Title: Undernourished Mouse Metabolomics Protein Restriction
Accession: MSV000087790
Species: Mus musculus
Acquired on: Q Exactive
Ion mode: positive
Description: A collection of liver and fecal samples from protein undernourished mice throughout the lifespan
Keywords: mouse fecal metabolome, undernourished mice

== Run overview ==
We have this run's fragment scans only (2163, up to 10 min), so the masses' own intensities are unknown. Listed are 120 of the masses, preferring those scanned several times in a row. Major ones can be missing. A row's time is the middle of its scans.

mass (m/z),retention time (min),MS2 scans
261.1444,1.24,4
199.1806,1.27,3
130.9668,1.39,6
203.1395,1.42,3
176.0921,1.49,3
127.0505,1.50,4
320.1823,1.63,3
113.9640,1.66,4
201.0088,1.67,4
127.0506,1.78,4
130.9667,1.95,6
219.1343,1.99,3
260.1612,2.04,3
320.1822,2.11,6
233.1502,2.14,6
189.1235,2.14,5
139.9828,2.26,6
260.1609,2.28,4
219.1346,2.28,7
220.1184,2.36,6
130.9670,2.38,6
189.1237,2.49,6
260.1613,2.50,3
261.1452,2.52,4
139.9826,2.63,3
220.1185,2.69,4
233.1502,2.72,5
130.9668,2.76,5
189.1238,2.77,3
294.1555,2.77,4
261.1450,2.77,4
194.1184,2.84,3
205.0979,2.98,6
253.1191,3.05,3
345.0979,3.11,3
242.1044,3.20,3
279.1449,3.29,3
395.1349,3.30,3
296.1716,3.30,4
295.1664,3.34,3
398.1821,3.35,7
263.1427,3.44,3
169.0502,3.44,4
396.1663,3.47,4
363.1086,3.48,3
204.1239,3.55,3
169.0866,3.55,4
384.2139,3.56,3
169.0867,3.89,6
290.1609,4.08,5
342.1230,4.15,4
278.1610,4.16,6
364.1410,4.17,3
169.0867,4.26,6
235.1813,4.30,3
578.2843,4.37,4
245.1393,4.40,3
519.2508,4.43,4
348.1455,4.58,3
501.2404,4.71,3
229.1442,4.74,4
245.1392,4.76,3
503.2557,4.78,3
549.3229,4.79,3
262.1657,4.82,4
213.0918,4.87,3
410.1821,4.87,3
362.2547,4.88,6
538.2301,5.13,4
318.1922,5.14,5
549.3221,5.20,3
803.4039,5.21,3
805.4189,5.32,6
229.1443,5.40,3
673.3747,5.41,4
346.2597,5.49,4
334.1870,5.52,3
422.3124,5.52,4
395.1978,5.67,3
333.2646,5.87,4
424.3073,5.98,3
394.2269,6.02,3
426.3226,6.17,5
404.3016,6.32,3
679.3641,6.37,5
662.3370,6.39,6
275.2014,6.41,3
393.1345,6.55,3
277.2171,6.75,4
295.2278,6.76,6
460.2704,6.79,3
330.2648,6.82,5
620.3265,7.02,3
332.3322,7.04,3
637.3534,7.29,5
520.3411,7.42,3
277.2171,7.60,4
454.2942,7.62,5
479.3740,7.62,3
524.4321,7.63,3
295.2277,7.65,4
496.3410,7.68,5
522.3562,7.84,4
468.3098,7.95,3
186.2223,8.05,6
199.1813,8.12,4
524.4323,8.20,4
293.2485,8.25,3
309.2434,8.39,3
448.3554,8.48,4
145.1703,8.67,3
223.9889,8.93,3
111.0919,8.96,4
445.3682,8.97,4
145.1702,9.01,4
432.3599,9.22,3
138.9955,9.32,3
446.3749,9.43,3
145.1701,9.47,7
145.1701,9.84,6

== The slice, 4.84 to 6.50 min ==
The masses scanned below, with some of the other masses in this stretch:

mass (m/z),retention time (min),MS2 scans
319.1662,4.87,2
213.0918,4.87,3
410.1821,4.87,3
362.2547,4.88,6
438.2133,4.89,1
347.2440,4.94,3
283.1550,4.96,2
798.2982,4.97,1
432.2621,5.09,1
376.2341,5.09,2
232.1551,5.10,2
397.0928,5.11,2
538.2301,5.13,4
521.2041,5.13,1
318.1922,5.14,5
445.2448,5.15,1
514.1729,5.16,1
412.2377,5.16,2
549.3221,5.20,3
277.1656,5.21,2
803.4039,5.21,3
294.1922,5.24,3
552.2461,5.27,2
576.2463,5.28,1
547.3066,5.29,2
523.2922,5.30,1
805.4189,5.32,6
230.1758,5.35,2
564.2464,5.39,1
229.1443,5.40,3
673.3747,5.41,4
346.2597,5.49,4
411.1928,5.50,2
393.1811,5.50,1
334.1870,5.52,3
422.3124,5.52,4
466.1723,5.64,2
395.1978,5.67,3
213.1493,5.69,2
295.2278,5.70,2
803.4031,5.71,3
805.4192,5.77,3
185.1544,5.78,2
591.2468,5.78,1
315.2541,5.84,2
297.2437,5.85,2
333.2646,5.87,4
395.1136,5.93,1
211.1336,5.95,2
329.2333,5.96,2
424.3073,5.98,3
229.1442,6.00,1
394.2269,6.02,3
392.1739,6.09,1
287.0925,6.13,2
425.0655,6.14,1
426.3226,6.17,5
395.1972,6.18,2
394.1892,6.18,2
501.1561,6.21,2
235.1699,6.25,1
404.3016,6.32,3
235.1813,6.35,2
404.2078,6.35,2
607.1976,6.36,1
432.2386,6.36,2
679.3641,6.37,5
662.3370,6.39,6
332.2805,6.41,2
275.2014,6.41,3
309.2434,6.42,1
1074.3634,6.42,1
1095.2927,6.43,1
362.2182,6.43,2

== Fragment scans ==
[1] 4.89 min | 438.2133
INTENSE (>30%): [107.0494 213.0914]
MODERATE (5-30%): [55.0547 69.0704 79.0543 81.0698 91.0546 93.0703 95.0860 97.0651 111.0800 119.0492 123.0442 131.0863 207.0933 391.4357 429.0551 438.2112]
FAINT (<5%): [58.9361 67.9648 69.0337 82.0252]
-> Likely formula C22H28O8 ([M+NH4]+, ion C22H32NO8+). (p = 0.76).
Fragment ions:
  55.0547: C4H7+
  69.0337: C4H5O+
  69.0704: C5H9+
  79.0543: C6H7+
  81.0698: C6H9+
  91.0546: C7H7+
  93.0703: C7H9+
  95.0860: C7H11+
  97.0651: C6H9O+
  107.0494: C7H7O+
  111.0800: C7H11O+
  119.0492: C8H7O+
  123.0442: C7H7O2+
  131.0863: C10H11+
  213.0914: C14H13O2+
  438.2112: precursor

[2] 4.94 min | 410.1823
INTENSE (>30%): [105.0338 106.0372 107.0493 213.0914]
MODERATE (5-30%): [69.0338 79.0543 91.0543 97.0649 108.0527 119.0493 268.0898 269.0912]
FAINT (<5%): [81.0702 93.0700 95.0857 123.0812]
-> Tentative composition C20H28NO8+. A better scan would help confirm this. (p = 0.73).
Fragment ions:
  69.0338: C4H5O+
  79.0543: C6H7+
  81.0702: C6H9+
  91.0543: C7H7+
  93.0700: C7H9+
  95.0857: C7H11+
  97.0649: C6H9O+
  105.0338: C7H5O+
  107.0493: C7H7O+
  119.0493: C8H7O+
  123.0812: C8H11O+
  213.0914: C14H13O2+

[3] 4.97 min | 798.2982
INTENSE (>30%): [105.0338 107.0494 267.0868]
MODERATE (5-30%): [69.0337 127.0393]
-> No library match. Formula: undetermined. Low-mass fragments fit 127.0393 C6H7O3+, 107.0494 C7H7O+, 69.0337 C4H5O+.

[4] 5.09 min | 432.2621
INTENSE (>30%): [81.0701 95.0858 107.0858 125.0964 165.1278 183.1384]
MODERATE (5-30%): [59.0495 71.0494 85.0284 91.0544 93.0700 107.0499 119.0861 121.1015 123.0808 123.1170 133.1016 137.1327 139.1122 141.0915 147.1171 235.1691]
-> [M+NH4]+ of C22H30N4O4; a weak lead is Tentoxin, CC(C)CC1NC(=O)C(C)N(C)C(=O)CNC(=O)C(=Cc2ccccc2)N(C)C1=O or something close to it. This spectrum alone may not be enough to confirm it. (p = 0.56).
Possible structures for C22H30N4O4 [M+NH4]+ (probability):
  Tentoxin, CC(C)CC1NC(=O)C(C)N(C)C(=O)CNC(=O)C(=Cc2ccccc2)N(C)C1=O, p=31%
  none of these, p=69%
Fragment ions:
  59.0495: C3H7O+
  71.0494: C4H7O+
  81.0701: C6H9+
  85.0284: C4H5O2+
  91.0544: C7H7+
  93.0700: C7H9+
  95.0858: C7H11+
  107.0499: C7H7O+
  107.0858: C8H11+
  119.0861: C9H11+
  121.1015: C9H13+
  123.0808: C8H11O+
  123.1170: C9H15+
  125.0964: C8H13O+
  133.1016: C10H13+
  137.1327: C10H17+
  139.1122: C9H15O+
  141.0915: C8H13O2+
  147.1171: C11H15+
  165.1278: C11H17O+
  183.1384: C11H19O2+
  235.1691: C15H23O2+

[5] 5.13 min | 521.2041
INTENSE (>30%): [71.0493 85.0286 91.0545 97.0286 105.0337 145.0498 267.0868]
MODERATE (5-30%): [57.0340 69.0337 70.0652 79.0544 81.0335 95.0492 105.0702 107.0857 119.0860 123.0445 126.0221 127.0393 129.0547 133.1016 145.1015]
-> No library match. Formula: undetermined. Low-mass fragments fit 145.1015 C11H13+, 133.1016 C10H13+, 129.0547 C6H9O3+, 127.0393 C6H7O3+, 123.0445 C7H7O2+, 119.0860 C9H11+, 107.0857 C8H11+, 105.0702 C8H9+, 97.0286 C5H5O2+, 95.0492 C6H7O+, 91.0545 C7H7+, 85.0286 C4H5O2+, 81.0335 C5H5O+, 79.0544 C6H7+, 71.0493 C4H7O+, 70.0652 C4H8N+, 69.0337 C4H5O+, 57.0340 C3H5O+. Possible markers: 91.0545 (benzyl or tropylium).

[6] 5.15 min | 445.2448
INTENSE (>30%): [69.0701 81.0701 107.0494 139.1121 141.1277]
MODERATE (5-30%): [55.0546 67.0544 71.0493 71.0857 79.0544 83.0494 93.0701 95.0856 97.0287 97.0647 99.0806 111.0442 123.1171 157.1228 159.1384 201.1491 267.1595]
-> Likely formula C22H36O9 ([M+H]+, ion C22H37O9+). (p = 0.79).
Fragment ions:
  55.0546: C4H7+
  67.0544: C5H7+
  69.0701: C5H9+
  71.0493: C4H7O+
  71.0857: C5H11+
  79.0544: C6H7+
  81.0701: C6H9+
  83.0494: C5H7O+
  93.0701: C7H9+
  95.0856: C7H11+
  97.0287: C5H5O2+
  97.0647: C6H9O+
  99.0806: C6H11O+
  107.0494: C7H7O+
  111.0442: C6H7O2+
  123.1171: C9H15+
  139.1121: C9H15O+
  141.1277: C9H17O+
  157.1228: C9H17O2+
  159.1384: C9H19O2+
  201.1491: C11H21O3+
  267.1595: C15H23O4+

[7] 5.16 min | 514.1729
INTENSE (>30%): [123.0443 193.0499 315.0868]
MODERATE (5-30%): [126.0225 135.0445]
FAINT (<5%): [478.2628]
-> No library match. Formula candidates: C27H32NO5S2+ 0.15; C21H33NNaO10S+ 0.08. Low-mass fragments fit 123.0443 C7H7O2+.

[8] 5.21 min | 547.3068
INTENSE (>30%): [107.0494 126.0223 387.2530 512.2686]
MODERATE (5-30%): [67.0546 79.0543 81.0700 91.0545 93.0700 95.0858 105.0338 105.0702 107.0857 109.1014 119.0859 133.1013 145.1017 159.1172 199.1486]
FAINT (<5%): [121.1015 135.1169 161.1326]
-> Tentative composition C26H47N2O8S+. Another ion of the same compound would help confirm this. (p = 0.69).
Fragment ions:
  67.0546: C5H7+
  79.0543: C6H7+
  81.0700: C6H9+
  91.0545: C7H7+
  93.0700: C7H9+
  95.0858: C7H11+
  105.0338: C7H5O+
  105.0702: C8H9+
  107.0494: C7H7O+
  107.0857: C8H11+
  109.1014: C8H13+
  119.0859: C9H11+
  121.1015: C9H13+
  126.0223: C2H8NO3S+
  133.1013: C10H13+
  135.1169: C10H15+
  145.1017: C11H13+
  159.1172: C12H15+
  161.1326: C12H17+
  199.1486: C15H19+
  387.2530: C24H35O4+
  512.2686: C26H42NO7S+ (H2O + NH3 lost)

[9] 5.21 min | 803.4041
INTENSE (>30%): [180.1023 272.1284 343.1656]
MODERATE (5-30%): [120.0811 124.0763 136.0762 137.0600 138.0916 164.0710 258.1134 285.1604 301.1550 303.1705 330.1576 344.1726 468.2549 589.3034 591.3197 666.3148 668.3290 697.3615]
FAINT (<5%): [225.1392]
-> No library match. Formula: undetermined. Low-mass fragments fit 138.0916 C8H12NO+, 136.0762 C8H10NO+, 124.0763 C7H10NO+, 120.0811 C8H10N+.

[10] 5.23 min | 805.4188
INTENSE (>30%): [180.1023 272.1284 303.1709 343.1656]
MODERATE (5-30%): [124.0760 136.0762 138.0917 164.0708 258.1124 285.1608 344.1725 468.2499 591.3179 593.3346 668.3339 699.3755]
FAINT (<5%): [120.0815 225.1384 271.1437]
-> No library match. Formula: undetermined. Low-mass fragments fit 138.0917 C8H12NO+, 136.0762 C8H10NO+, 124.0760 C7H10NO+.

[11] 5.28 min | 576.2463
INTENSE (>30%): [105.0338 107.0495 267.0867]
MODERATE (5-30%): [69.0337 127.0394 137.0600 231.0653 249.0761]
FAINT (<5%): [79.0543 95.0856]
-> Tentative composition C29H38NO11+. (p = 0.69).
Fragment ions:
  69.0337: C4H5O+
  79.0543: C6H7+
  95.0856: C7H11+
  105.0338: C7H5O+
  107.0495: C7H7O+
  127.0394: C6H7O3+
  137.0600: C8H9O2+
  231.0653: C13H11O4+
  249.0761: C13H13O5+
  267.0867: C13H15O6+

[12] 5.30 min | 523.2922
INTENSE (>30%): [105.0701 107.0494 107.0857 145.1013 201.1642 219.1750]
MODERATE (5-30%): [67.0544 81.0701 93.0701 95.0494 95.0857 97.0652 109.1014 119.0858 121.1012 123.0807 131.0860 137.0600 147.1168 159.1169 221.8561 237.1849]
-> Tentative composition C28H43O9+. (p = 0.79).
Fragment ions:
  67.0544: C5H7+
  81.0701: C6H9+
  93.0701: C7H9+
  95.0494: C6H7O+
  95.0857: C7H11+
  97.0652: C6H9O+
  105.0701: C8H9+
  107.0494: C7H7O+
  107.0857: C8H11+
  109.1014: C8H13+
  119.0858: C9H11+
  121.1012: C9H13+
  123.0807: C8H11O+
  131.0860: C10H11+
  137.0600: C8H9O2+
  145.1013: C11H13+
  147.1168: C11H15+
  159.1169: C12H15+
  201.1642: C15H21+
  219.1750: C15H23O+
  237.1849: C15H25O2+

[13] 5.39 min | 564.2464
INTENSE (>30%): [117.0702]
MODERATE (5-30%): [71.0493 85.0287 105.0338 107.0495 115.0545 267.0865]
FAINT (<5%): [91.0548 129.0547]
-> [M+NH4]+ of C28H34O11; a weak lead is CC1OC(OCC2OC(OCC=Cc3ccccc3)C(O)C(O)C2OC(=O)c2ccccc2)C(O)C(O)C1O or something close to it. (p = 0.52). Class: Fatty Acyls.
Possible structures for C28H34O11 [M+NH4]+ (probability):
  CC1OC(OCC2OC(OCC=Cc3ccccc3)C(O)C(O)C2OC(=O)c2ccccc2)C(O)C(O)C1O, p=24%
  none of these, p=76%
Fragment ions:
  71.0493: C4H7O+
  85.0287: C4H5O2+
  91.0548: C7H7+
  105.0338: C7H5O+
  107.0495: C7H7O+
  115.0545: C9H7+
  117.0702: C9H9+
  129.0547: C6H9O3+
  267.0865: C13H15O6+

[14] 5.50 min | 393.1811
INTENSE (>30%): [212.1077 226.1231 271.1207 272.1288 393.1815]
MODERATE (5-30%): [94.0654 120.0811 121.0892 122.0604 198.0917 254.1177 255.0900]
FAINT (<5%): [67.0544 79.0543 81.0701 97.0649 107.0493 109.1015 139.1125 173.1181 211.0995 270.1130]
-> Tentative composition C23H25N2O4+. Another ion of the same compound would help confirm this. (p = 0.69).
Fragment ions:
  67.0544: C5H7+
  79.0543: C6H7+
  81.0701: C6H9+
  94.0654: C6H8N+
  97.0649: C6H9O+
  107.0493: C7H7O+
  109.1015: C8H13+
  120.0811: C8H10N+
  122.0604: C7H8NO+
  139.1125: C9H15O+
  173.1181: C9H17O3+
  198.0917: C13H12NO+
  212.1077: C14H14NO+
  226.1231: C15H16NO+
  254.1177: C16H16NO2+
  270.1130: C16H16NO3+
  271.1207: C16H17NO3+•
  272.1288: C16H18NO3+
  393.1815: precursor

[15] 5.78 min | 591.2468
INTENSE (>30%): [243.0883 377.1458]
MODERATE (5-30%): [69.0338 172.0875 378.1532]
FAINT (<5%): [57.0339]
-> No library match. Formula: undetermined. Low-mass fragments fit 172.0875 C10H10N3+, 69.0338 C4H5O+.

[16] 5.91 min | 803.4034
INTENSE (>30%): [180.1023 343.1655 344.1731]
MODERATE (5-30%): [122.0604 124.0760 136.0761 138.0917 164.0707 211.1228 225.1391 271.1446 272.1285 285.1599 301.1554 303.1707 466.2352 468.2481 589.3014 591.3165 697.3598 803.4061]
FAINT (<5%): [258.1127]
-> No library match. Formula: undetermined. Low-mass fragments fit 138.0917 C8H12NO+, 136.0761 C8H10NO+, 124.0760 C7H10NO+, 122.0604 C7H8NO+.

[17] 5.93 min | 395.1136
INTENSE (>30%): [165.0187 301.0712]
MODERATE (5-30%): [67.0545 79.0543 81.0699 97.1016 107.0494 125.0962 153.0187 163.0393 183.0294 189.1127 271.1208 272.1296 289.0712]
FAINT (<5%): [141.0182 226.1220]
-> [M+H]+ of C22H18O7; a weak lead is O=C1CC(c2ccc(O)c(O)c2)Oc2cc(O)c(Cc3ccccc3O)c(O)c21 or something close to it. (p = 0.51). Class: Diarylheptanoids.
Possible structures for C22H18O7 [M+H]+ (probability):
  O=C1CC(c2ccc(O)c(O)c2)Oc2cc(O)c(Cc3ccccc3O)c(O)c21, p=38%
  none of these, p=62%
Fragment ions:
  67.0545: C5H7+
  79.0543: C6H7+
  81.0699: C6H9+
  107.0494: C7H7O+
  141.0182: C6H5O4+
  153.0187: C7H5O4+
  163.0393: C9H7O3+
  165.0187: C8H5O4+
  183.0294: C8H7O5+
  289.0712: C15H13O6+
  301.0712: C16H13O6+ (C6H6O lost)

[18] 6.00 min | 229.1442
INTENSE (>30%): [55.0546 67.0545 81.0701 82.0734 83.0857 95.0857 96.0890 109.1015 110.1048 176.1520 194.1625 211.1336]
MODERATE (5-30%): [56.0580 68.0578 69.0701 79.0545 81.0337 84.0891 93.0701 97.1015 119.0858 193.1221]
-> Likely formula C12H20O4 ([M+H]+, ion C12H21O4+). (p = 0.76).
Fragment ions:
  55.0546: C4H7+
  67.0545: C5H7+
  69.0701: C5H9+
  79.0545: C6H7+
  81.0337: C5H5O+
  81.0701: C6H9+
  83.0857: C6H11+
  93.0701: C7H9+
  95.0857: C7H11+
  97.1015: C7H13+
  109.1015: C8H13+
  119.0858: C9H11+
  193.1221: C12H17O2+ (2 H2O lost)
  211.1336: C12H19O3+ (H2O lost)

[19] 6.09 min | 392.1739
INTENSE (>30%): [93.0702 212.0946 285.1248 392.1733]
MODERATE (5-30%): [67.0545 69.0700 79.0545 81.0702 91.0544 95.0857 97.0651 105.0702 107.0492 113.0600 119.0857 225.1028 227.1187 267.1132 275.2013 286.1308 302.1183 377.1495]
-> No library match. Formula candidates: C20H27ClN3O3+ 0.20. Low-mass fragments fit 119.0857 C9H11+, 113.0600 C6H9O2+, 107.0492 C7H7O+, 105.0702 C8H9+, 97.0651 C6H9O+, 95.0857 C7H11+, 93.0702 C7H9+, 91.0544 C7H7+, 81.0702 C6H9+, 79.0545 C6H7+, 69.0700 C5H9+, 67.0545 C5H7+. Possible markers: 91.0544 (benzyl or tropylium).

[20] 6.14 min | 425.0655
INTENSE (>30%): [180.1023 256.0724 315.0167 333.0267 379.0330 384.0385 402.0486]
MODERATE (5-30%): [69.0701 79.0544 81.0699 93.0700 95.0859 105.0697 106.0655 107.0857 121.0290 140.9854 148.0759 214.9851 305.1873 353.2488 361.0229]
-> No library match. Formula: undetermined. Low-mass fragments fit 107.0857 C8H11+, 106.0655 C7H8N+, 105.0697 C8H9+, 95.0859 C7H11+, 93.0700 C7H9+, 81.0699 C6H9+, 79.0544 C6H7+, 69.0701 C5H9+.

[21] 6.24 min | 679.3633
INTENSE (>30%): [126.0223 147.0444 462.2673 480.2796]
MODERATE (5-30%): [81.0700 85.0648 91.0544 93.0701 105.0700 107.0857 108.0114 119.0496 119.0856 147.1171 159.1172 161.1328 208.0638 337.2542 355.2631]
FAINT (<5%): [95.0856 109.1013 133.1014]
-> Likely formula C35H51NO9S ([M+NH4]+, ion C35H55N2O9S+). (p = 0.87). Class: Steroids and steroid derivatives.
Possible structures for C35H51NO9S [M+NH4]+ (probability):
  CC(CCC(=O)NCCS(=O)(=O)O)C1CCC2C3C(O)C(O)C4CC(OC(=O)C=Cc5ccc(O)cc5)CCC4(C)C3CCC12C (in silico), p=11%
  none of these, p=89%
Fragment ions:
  81.0700: C6H9+
  85.0648: C5H9O+
  91.0544: C7H7+
  93.0701: C7H9+
  95.0856: C7H11+
  105.0700: C8H9+
  107.0857: C8H11+
  108.0114: C2H6NO2S+
  109.1013: C8H13+
  119.0496: C8H7O+
  119.0856: C9H11+
  126.0223: C2H8NO3S+
  133.1014: C10H13+
  147.0444: C9H7O2+
  147.1171: C11H15+
  159.1172: C12H15+
  161.1328: C12H17+
  208.0638: C7H14NO4S+
  355.2631: C24H35O2+
  462.2673: C26H40NO4S+
  480.2796: C26H42NO5S+

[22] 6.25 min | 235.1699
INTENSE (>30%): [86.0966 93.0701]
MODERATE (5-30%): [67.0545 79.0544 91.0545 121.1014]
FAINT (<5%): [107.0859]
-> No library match. Formula: undetermined. Low-mass fragments fit 121.1014 C9H13+, 93.0701 C7H9+, 91.0545 C7H7+, 86.0966 C5H12N+, 79.0544 C6H7+, 67.0545 C5H7+. Possible markers: 86.0966 (leucine or isoleucine immonium).

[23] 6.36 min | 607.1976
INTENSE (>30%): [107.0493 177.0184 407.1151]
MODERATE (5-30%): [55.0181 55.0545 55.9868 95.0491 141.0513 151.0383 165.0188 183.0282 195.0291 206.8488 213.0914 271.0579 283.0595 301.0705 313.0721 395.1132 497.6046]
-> Likely formula C36H30O9 ([M+H]+, ion C36H31O9+). (p = 0.81).
Fragment ions:
  55.0181: C3H3O+
  55.0545: C4H7+
  95.0491: C6H7O+
  107.0493: C7H7O+
  165.0188: C8H5O4+
  177.0184: C9H5O4+
  183.0282: C8H7O5+
  195.0291: C9H7O5+
  213.0914: C14H13O2+
  301.0705: C16H13O6+
  313.0721: C17H13O6+
  395.1132: C22H19O7+
  407.1151: C23H19O7+

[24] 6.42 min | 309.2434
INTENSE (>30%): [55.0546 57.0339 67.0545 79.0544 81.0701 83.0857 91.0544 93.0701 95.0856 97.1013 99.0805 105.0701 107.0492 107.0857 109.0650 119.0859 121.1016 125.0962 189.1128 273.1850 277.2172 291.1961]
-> Tentative composition C19H33O3+. (p = 0.67).
Fragment ions:
  55.0546: C4H7+
  57.0339: C3H5O+
  67.0545: C5H7+
  79.0544: C6H7+
  81.0701: C6H9+
  83.0857: C6H11+
  91.0544: C7H7+
  93.0701: C7H9+
  95.0856: C7H11+
  97.1013: C7H13+
  99.0805: C6H11O+
  105.0701: C8H9+
  107.0492: C7H7O+
  107.0857: C8H11+
  109.0650: C7H9O+
  119.0859: C9H11+
  121.1016: C9H13+
  125.0962: C8H13O+
  277.2172: C18H29O2+ (CH4O lost)

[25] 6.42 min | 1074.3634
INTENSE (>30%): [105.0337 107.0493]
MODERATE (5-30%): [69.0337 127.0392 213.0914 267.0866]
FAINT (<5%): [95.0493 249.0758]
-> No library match. Formula: undetermined. Low-mass fragments fit 127.0392 C6H7O3+, 107.0493 C7H7O+, 69.0337 C4H5O+.

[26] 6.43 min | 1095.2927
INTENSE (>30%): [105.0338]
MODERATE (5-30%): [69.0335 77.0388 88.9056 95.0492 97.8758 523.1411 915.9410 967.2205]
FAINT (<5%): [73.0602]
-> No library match. Formula: undetermined. Low-mass fragments fit 95.0492 C6H7O+, 77.0388 C6H5+, 69.0335 C4H5O+.

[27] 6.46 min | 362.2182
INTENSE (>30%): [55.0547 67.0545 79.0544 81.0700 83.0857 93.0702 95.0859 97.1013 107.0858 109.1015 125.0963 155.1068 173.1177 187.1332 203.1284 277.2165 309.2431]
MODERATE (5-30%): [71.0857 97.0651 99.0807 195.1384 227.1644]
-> Tentative composition C17H32NO7+. This spectrum alone may not be enough to confirm it. (p = 0.66).
Fragment ions:
  55.0547: C4H7+
  67.0545: C5H7+
  71.0857: C5H11+
  79.0544: C6H7+
  81.0700: C6H9+
  83.0857: C6H11+
  93.0702: C7H9+
  95.0859: C7H11+
  97.0651: C6H9O+
  97.1013: C7H13+
  99.0807: C6H11O+
  107.0858: C8H11+
  109.1015: C8H13+
  125.0963: C8H13O+
  155.1068: C9H15O2+
  173.1177: C9H17O3+
  187.1332: C10H19O3+
  195.1384: C12H19O2+
  203.1284: C10H19O4+
  227.1644: C13H23O3+

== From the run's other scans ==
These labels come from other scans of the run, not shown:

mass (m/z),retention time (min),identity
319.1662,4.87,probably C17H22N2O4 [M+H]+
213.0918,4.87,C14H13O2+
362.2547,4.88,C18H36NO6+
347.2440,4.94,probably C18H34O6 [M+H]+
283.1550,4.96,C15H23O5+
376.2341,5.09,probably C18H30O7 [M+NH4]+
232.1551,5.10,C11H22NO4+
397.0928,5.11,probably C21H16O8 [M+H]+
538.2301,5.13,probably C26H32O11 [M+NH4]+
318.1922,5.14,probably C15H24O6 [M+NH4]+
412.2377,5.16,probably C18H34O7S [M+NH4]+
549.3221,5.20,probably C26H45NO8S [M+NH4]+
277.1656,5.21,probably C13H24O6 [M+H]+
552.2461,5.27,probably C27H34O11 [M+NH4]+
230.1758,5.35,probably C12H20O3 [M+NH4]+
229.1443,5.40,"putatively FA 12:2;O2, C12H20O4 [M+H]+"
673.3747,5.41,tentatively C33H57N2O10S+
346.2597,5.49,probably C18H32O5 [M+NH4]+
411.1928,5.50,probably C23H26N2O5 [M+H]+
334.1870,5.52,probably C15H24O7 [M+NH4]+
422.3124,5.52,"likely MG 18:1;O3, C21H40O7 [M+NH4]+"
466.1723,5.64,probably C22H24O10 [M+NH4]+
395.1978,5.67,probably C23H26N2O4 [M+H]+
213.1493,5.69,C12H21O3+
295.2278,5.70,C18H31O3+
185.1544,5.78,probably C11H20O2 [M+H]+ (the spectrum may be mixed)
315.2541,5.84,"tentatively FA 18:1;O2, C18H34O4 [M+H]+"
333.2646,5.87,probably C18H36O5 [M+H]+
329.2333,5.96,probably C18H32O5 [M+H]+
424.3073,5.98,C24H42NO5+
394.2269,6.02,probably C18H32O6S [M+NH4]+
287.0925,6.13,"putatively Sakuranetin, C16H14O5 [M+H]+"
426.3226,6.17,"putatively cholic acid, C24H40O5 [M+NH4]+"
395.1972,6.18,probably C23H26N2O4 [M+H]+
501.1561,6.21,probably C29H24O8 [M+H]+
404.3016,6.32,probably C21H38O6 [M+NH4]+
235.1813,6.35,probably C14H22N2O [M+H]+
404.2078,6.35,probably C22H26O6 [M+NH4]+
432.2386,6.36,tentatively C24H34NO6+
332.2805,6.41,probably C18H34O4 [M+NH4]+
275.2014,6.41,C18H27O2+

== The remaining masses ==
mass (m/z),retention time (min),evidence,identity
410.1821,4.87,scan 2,tentatively C20H28NO8+
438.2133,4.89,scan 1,probably C22H28O8 [M+NH4]+
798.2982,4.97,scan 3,unknown
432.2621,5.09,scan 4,"tentatively Tentoxin or an isomer, C22H30N4O4 [M+NH4]+"
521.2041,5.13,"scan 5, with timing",probably [M+H]+ of the molecule that gives 538.2301 (C26H32O11)
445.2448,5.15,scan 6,probably C22H36O9 [M+H]+
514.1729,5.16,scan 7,unknown
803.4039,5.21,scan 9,unknown
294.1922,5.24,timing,probably [M+NH4]+ of the molecule that gives 277.1656 (C13H24O6)
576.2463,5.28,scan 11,tentatively C29H38NO11+
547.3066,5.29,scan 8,tentatively C26H47N2O8S+
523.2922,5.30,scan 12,tentatively C28H43O9+
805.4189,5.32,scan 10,unknown
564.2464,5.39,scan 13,"tentatively CC1OC(OCC2OC(OCC=Cc3ccccc3)C(O)C(O)C2OC(=O)c2ccccc2)C(O)C(O)C1O or an isomer, C28H34O11 [M+NH4]+"
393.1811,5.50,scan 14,tentatively C23H25N2O4+
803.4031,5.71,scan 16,unknown
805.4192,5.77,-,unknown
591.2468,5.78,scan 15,unknown
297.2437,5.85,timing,probably [M+H-H2O]+ of the molecule that gives 315.2541 (tentatively FA 18:1;O2)
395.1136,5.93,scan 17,"tentatively O=C1CC(c2ccc(O)c(O)c2)Oc2cc(O)c(Cc3ccccc3O)c(O)c21 or an isomer, C22H18O7 [M+H]+"
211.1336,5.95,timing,probably [M+H-H2O]+ of the molecule that gives 229.1442 (C12H20O4)
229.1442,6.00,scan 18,probably C12H20O4 [M+H]+
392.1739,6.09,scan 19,unknown
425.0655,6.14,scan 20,unknown
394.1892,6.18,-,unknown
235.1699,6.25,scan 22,unknown
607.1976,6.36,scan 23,probably C36H30O9 [M+H]+
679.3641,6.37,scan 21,probably C35H51NO9S [M+NH4]+
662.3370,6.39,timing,probably [M+H]+ of the molecule that gives 679.3641 (C35H51NO9S)
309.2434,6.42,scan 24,tentatively C19H33O3+
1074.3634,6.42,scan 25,unknown
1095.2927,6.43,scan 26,unknown
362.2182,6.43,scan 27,tentatively C17H32NO7+

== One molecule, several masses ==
- At 5.13 min, 2 masses probably come from one molecule, C26H32O11: 538.2301 [M+NH4]+ and 521.2041 [M+H]+.
- At 5.21 min, 2 masses probably come from one molecule, C13H24O6: 277.1656 [M+H]+ and 294.1922 [M+NH4]+.
- At 5.84 min, 2 masses probably come from one molecule, tentatively FA 18:1;O2 (C18H34O4): 315.2541 [M+H]+ and 297.2437 [M+H-H2O]+.
- At 6.00 min, 2 masses probably come from one molecule, C12H20O4: 229.1442 [M+H]+ and 211.1336 [M+H-H2O]+.
- At 6.37 min, 2 masses probably come from one molecule, C35H51NO9S: 679.3641 [M+NH4]+ and 662.3370 [M+H]+.